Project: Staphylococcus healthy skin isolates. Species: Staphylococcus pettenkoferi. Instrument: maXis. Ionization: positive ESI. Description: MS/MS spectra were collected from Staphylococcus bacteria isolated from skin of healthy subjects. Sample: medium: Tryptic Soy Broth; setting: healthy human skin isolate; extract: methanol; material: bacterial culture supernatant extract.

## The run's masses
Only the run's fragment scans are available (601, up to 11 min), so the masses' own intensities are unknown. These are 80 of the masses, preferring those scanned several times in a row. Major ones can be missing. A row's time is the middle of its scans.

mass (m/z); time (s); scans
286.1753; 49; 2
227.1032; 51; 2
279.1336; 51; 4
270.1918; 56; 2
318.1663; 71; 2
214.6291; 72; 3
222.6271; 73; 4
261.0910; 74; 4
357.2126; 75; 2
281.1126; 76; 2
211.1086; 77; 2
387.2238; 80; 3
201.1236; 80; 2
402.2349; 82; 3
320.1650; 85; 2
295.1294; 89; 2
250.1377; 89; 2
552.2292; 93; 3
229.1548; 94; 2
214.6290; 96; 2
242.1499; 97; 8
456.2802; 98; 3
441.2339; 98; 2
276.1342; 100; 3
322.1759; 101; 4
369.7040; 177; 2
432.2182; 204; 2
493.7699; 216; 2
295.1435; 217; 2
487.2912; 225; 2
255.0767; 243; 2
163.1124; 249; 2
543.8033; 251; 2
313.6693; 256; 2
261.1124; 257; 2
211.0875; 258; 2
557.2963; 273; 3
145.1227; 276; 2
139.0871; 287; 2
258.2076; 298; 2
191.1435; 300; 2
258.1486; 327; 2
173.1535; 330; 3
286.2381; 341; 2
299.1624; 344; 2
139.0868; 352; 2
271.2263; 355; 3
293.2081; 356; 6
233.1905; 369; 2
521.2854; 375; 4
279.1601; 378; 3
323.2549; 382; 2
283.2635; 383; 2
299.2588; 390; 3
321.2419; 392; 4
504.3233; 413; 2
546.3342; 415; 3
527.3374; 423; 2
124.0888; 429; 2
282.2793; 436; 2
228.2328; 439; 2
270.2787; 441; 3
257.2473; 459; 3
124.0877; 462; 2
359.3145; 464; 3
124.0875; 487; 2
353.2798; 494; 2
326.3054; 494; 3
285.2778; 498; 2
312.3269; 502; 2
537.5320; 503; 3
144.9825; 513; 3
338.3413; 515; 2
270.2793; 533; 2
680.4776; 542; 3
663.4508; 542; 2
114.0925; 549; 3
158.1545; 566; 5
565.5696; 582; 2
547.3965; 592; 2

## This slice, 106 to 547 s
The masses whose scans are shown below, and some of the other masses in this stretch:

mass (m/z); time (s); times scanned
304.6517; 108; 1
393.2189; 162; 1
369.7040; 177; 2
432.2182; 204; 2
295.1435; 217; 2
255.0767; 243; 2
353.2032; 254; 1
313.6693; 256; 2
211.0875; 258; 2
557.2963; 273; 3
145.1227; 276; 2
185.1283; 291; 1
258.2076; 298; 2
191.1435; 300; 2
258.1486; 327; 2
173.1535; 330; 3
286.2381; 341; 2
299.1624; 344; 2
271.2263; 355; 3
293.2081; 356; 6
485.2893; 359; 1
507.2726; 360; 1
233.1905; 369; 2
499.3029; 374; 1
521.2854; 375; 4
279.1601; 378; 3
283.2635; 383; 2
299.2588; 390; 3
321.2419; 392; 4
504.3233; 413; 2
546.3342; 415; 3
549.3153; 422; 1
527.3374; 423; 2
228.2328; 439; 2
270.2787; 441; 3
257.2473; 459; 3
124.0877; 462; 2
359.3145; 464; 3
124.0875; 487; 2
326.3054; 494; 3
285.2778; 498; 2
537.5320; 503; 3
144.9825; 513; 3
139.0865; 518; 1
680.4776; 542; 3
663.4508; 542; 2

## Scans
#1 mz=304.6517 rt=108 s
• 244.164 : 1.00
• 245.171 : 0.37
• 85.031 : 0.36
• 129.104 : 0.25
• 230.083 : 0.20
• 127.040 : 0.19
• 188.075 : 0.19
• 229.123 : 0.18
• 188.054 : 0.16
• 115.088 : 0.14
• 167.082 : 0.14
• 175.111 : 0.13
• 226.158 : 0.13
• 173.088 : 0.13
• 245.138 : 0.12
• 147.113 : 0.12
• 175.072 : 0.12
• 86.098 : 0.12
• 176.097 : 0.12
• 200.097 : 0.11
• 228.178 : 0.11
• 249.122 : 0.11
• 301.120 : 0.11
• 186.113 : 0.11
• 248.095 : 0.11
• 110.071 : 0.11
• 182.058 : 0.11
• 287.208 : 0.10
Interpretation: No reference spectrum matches. No confident formula. Low-mass fragments fit 86.098 C5H12N+.

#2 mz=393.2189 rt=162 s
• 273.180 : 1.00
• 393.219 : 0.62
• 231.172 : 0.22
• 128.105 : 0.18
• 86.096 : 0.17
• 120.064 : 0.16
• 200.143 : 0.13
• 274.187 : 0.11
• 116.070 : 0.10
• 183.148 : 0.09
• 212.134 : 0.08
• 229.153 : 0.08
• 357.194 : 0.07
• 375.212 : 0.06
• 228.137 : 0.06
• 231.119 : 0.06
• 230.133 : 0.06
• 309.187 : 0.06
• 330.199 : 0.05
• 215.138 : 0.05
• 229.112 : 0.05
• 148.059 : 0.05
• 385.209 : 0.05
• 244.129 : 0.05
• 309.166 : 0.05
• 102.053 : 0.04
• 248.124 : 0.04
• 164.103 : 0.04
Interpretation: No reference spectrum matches. No confident formula. Low-mass fragments fit 120.064 C4H10NO3+, 116.070 C5H10NO2+, 86.096 C5H12N+.

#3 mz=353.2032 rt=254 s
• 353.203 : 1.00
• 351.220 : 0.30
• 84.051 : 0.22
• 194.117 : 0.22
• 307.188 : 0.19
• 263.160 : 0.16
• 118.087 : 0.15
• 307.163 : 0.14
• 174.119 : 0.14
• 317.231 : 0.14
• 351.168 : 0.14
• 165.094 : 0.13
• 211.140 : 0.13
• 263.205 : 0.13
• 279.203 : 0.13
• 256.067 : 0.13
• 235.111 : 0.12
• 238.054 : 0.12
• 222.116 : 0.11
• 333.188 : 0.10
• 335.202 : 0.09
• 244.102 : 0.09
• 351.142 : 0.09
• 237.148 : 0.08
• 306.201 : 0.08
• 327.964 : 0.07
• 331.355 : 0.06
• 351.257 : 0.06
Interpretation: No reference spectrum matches. No confident formula. Mass differences fit C2H6O to 307.163, C2H2O3 to 279.203. Low-mass fragments fit 118.087 C5H12NO2+.

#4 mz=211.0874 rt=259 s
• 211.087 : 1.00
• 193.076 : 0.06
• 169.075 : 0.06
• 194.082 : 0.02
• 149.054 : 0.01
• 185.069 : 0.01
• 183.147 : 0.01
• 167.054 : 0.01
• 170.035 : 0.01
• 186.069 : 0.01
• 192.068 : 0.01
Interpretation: Level 3: C13H10N2O | [M+H]+ | 1-acetyl beta carboline or isomer | CC(=O)c1nccc2c1[nH]c1ccccc12. Belongs to Alkaloids and derivatives / Harmala alkaloids.
Peak assignments: 169.075 C11H9N2+ loss of C2H2O | 185.069 C11H9N2O+ loss of C2H2 | 193.076 C13H9N2+ loss of H2O | 211.087 C13H11N2O+ precursor

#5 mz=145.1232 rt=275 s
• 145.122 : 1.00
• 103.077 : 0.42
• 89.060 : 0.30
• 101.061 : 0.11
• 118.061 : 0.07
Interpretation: Likely formula C8H16O2 ([M+H]+, ion C8H17O2+).
Peak assignments: 101.061 C5H9O2+ loss of C3H8 | 103.077 C5H11O2+ loss of C3H6 | 145.122 C8H17O2+ precursor
Chance of each structure for C8H16O2 [M+H]+: Methyl heptanoate, CCCCCCC(=O)OC 0.41 | octanoate, CCCCCCCC(=O)O 0.26 | not listed 0.33

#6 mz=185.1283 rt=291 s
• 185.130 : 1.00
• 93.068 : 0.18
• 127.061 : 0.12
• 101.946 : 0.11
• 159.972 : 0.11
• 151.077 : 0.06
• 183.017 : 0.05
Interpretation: Ion formula probably C9H17N2O2+.

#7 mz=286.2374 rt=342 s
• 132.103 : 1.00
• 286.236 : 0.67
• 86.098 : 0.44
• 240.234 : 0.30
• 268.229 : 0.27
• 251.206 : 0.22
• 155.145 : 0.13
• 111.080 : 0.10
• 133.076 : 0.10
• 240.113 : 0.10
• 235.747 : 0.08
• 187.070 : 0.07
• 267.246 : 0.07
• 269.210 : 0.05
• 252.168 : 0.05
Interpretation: Likely formula C16H31NO3 ([M+H]+, ion C16H32NO3+). Class: Carboxylic acids and derivatives.
Peak assignments: 86.098 C5H12N+ | 111.080 C7H11O+ loss of C9H21NO2 | 132.103 C6H14NO2+ loss of C10H18O | 240.234 C15H30NO+ loss of CH2O2 | 268.229 C16H30NO2+ loss of H2O | 269.210 C16H29O3+ loss of NH3 | 286.236 C16H32NO3+ precursor

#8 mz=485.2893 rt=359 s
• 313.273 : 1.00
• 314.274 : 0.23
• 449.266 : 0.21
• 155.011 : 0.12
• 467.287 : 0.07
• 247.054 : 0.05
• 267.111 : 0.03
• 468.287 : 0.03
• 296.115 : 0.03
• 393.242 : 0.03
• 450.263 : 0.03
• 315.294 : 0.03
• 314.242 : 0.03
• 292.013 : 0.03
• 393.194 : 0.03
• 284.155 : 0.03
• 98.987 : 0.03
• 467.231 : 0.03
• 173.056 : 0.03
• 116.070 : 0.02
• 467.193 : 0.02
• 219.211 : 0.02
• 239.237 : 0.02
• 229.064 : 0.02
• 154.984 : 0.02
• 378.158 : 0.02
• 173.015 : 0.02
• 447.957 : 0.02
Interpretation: Likely the lipid LPG 16:0 (C22H45O9P, [M+H]+).
Peak assignments: 313.273 C19H37O3+ loss of C3H9O6P | 449.266 C22H42O7P+ loss of 2 H2O

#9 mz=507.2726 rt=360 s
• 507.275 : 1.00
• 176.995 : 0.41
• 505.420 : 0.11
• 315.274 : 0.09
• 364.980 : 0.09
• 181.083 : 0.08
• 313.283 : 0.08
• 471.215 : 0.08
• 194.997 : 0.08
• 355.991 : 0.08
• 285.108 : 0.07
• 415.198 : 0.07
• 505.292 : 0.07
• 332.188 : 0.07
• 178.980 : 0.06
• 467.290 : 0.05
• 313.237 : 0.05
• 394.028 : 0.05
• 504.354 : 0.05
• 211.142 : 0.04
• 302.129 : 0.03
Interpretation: Appears at about the same time as scan 8, and together they fit one molecule, C22H45O9P, as [M+H]+ there and [M+Na]+ here. The ion is then C22H45NaO9P+.

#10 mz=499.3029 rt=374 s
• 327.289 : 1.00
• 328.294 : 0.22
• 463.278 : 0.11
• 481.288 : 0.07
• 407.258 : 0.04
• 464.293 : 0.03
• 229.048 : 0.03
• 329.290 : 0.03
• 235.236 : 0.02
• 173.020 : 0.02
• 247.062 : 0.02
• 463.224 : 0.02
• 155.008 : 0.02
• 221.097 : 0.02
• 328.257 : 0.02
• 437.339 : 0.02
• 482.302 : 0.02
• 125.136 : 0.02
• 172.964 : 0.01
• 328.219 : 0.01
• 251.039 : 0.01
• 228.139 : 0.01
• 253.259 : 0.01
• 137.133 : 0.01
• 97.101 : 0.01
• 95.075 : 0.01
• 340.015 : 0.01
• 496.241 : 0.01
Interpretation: Tentatively the lipid LPG 17:0 (C23H47O9P, [M+H]+).
Peak assignments: 327.289 C20H39O3+ loss of C3H9O6P | 463.278 C23H44O7P+ loss of 2 H2O | 481.288 C23H46O8P+ loss of H2O

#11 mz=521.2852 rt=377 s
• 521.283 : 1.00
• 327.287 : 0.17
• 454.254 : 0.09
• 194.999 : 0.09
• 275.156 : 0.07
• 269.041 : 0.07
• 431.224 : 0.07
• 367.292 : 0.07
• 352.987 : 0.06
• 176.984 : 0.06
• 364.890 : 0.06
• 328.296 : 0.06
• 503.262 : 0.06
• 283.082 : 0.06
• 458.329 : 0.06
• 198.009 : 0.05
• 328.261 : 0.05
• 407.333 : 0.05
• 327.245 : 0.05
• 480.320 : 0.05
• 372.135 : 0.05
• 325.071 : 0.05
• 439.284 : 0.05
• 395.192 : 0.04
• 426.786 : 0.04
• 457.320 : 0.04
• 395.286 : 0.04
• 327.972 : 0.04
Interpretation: Comes out with scan 10, and together they fit one molecule, C23H47O9P, as [M+H]+ there and [M+Na]+ here. So this ion is probably C23H47NaO9P+.

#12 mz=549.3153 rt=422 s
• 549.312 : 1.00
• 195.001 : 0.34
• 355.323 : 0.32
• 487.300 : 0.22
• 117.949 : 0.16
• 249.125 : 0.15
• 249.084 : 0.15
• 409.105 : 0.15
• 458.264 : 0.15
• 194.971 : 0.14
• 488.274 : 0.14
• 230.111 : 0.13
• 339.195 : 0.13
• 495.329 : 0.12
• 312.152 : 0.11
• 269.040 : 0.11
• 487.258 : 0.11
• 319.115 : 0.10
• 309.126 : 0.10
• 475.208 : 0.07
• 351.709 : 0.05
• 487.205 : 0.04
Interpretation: Tentatively the lipid LPG 19:0 (C25H51O9P, [M+Na]+). Another ion of the same compound would help confirm this.
Peak assignments: 319.115 C10H24O9P+ | 339.195 C15H32O6P+ | 355.323 C22H43O3+ loss of C3H8NaO6P | 487.300 C22H48O9P+ loss of C3H3Na | 549.312 C25H51NaO9P+ precursor

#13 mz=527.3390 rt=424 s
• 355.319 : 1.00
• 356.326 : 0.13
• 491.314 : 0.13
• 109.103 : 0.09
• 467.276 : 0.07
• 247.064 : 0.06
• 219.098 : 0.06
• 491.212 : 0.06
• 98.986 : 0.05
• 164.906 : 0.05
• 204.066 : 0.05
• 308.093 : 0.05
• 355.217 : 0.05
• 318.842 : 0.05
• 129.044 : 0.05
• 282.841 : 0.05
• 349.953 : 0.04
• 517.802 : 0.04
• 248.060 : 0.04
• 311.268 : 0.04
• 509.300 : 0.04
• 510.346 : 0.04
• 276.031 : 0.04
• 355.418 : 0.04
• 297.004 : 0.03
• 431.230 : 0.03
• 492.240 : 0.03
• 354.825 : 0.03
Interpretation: Comes out with scan 12, and the two masses fit one molecule, C25H51O9P, as [M+Na]+ there and [M+H]+ here. Tentatively the lipid LPG 19:0 (C25H51O9P, [M+H]+). A better scan would help confirm this.
Peak assignments: 355.319 C22H43O3+ loss of C3H9O6P | 467.276 C22H44O8P+ loss of C3H8O | 491.314 C25H48O7P+ loss of 2 H2O

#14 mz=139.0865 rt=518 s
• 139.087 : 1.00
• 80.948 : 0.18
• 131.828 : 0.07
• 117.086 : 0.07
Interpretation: Ion formula probably C7H11N2O+.

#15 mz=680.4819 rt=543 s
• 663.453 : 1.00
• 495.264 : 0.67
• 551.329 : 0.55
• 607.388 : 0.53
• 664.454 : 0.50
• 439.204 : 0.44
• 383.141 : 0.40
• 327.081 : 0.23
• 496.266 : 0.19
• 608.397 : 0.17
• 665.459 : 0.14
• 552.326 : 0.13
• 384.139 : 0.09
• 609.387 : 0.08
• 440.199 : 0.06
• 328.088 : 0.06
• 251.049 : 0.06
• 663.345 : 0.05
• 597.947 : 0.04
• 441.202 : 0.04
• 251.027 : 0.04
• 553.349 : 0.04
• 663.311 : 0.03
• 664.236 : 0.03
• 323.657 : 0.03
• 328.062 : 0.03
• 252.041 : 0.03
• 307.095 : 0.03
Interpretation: The ion is C42H67NO4P+. Class: Organic phosphoric acids and derivatives.
Peak assignments: 383.141 C22H24O4P+ | 384.139 C21H23NO4P+ | 439.204 C26H32O4P+ | 440.199 C25H31NO4P+ | 495.264 C30H40O4P+ loss of C12H27N | 551.329 C34H48O4P+ loss of C8H19N | 552.326 C33H47NO4P+ loss of C9H20 | 607.388 C38H56O4P+ loss of C4H11N | 663.453 C42H64O4P+ loss of NH3

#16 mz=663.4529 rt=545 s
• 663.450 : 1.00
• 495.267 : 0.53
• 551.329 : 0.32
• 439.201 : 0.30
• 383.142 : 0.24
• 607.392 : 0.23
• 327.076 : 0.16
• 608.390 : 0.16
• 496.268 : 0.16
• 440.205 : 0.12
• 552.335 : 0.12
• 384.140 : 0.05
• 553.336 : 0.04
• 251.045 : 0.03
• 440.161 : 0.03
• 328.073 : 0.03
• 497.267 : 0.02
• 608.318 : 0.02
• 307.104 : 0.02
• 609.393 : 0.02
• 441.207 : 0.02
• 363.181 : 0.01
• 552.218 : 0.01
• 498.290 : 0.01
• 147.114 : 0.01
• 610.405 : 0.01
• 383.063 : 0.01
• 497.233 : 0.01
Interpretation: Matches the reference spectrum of Tris(2,4-di-tert-butylphenyl)phosphate. Formula C42H63O4P, ion [M+H]+, structure CC(C)(C)c1ccc(OP(=O)(Oc2ccc(C(C)(C)C)cc2C(C)(C)C)Oc2ccc(C(C)(C)C)cc2C(C)(C)C)c(C(C)(C)C)c1. No standard was run, so an isomer is possible. (Organic acids and derivatives / Organic phosphoric acids and derivatives).
Peak assignments: 327.076 C18H16O4P+ | 383.142 C22H24O4P+ | 439.201 C26H32O4P+ | 495.267 C30H40O4P+ loss of C12H24 | 551.329 C34H48O4P+ loss of C8H16 | 607.392 C38H56O4P+ loss of C4H8 | 663.450 C42H64O4P+ precursor

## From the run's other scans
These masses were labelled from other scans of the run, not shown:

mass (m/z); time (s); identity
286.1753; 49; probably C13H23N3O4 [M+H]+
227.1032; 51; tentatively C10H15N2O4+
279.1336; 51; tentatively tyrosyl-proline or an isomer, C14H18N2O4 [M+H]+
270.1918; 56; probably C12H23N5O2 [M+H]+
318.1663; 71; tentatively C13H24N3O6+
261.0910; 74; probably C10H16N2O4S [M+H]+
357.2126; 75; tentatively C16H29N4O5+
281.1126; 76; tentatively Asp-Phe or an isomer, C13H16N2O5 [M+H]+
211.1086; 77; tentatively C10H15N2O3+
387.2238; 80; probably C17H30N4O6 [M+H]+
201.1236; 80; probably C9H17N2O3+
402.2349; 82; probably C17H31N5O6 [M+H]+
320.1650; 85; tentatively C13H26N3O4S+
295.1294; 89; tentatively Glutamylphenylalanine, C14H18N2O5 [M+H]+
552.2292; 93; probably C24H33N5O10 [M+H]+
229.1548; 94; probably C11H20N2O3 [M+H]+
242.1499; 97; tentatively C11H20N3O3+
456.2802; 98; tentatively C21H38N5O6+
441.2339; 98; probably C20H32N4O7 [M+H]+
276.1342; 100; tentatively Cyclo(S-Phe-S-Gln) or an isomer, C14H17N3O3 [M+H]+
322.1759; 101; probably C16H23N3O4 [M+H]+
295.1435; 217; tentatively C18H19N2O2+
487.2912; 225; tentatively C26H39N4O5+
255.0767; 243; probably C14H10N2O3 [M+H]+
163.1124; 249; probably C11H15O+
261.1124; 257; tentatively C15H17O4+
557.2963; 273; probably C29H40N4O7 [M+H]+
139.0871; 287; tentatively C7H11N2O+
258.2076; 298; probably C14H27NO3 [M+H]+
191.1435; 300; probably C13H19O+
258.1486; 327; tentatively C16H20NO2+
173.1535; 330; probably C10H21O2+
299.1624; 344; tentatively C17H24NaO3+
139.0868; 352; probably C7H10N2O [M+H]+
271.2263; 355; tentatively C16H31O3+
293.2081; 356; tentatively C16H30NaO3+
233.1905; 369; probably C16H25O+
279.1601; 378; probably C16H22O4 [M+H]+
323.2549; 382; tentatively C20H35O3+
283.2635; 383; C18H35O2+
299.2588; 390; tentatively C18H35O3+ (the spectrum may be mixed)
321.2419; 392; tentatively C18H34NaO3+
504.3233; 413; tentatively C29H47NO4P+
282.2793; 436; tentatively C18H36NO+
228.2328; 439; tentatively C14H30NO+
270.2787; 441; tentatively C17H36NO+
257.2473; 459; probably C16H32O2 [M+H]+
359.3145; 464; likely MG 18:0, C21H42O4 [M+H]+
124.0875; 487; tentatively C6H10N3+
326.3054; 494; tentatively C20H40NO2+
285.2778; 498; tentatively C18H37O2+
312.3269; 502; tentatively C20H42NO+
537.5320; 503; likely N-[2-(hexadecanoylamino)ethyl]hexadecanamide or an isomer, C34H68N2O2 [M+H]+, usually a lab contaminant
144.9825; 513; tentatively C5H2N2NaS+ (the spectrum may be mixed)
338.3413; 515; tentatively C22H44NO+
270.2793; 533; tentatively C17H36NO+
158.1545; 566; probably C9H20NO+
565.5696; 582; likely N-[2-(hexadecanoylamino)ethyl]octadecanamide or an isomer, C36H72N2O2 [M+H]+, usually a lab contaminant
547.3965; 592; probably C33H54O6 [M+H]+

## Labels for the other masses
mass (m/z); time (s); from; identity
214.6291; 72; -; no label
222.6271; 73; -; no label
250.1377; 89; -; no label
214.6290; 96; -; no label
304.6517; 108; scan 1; no label
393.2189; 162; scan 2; no label
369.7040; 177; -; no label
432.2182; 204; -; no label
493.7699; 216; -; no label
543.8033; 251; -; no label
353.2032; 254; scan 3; no label
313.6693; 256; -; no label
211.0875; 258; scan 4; tentatively 1-acetyl beta carboline or an isomer, C13H10N2O [M+H]+
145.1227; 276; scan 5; probably C8H16O2 [M+H]+
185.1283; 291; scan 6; tentatively C9H17N2O2+
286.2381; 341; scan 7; probably C16H31NO3 [M+H]+
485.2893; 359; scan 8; likely LPG 16:0, C22H45O9P [M+H]+
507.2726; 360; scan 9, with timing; probably [M+Na]+ of the molecule that gives 485.2893 (likely LPG 16:0)
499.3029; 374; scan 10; tentatively LPG 17:0, C23H47O9P [M+H]+
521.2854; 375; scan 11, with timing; probably [M+Na]+ of the molecule that gives 499.3029 (tentatively LPG 17:0)
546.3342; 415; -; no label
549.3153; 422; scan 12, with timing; probably [M+Na]+ of the molecule that gives 527.3374 (tentatively LPG 19:0)
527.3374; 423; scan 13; tentatively LPG 19:0, C25H51O9P [M+H]+
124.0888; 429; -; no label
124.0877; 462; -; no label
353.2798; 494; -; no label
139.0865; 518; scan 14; tentatively C7H11N2O+
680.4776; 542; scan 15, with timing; probably [M+NH4]+ of the molecule that gives 663.4508 (putatively Tris(2,4-di-tert-butylphenyl)phosphate), usually a lab contaminant
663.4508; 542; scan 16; putatively Tris(2,4-di-tert-butylphenyl)phosphate, C42H63O4P [M+H]+, usually a lab contaminant
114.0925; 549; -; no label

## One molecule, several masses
- At 359 s, 2 masses probably come from one molecule, likely LPG 16:0 (C22H45O9P): 485.2893 [M+H]+ and 507.2726 [M+Na]+.
- At 374 s, 2 masses probably come from one molecule, tentatively LPG 17:0 (C23H47O9P): 499.3029 [M+H]+ and 521.2854 [M+Na]+.
- At 423 s, 2 masses probably come from one molecule, tentatively LPG 19:0 (C25H51O9P): 527.3374 [M+H]+ and 549.3153 [M+Na]+.
- At 542 s, 2 masses probably come from one molecule, putatively Tris(2,4-di-tert-butylphenyl)phosphate (C42H63O4P), usually a lab contaminant: 663.4508 [M+H]+ and 680.4776 [M+NH4]+.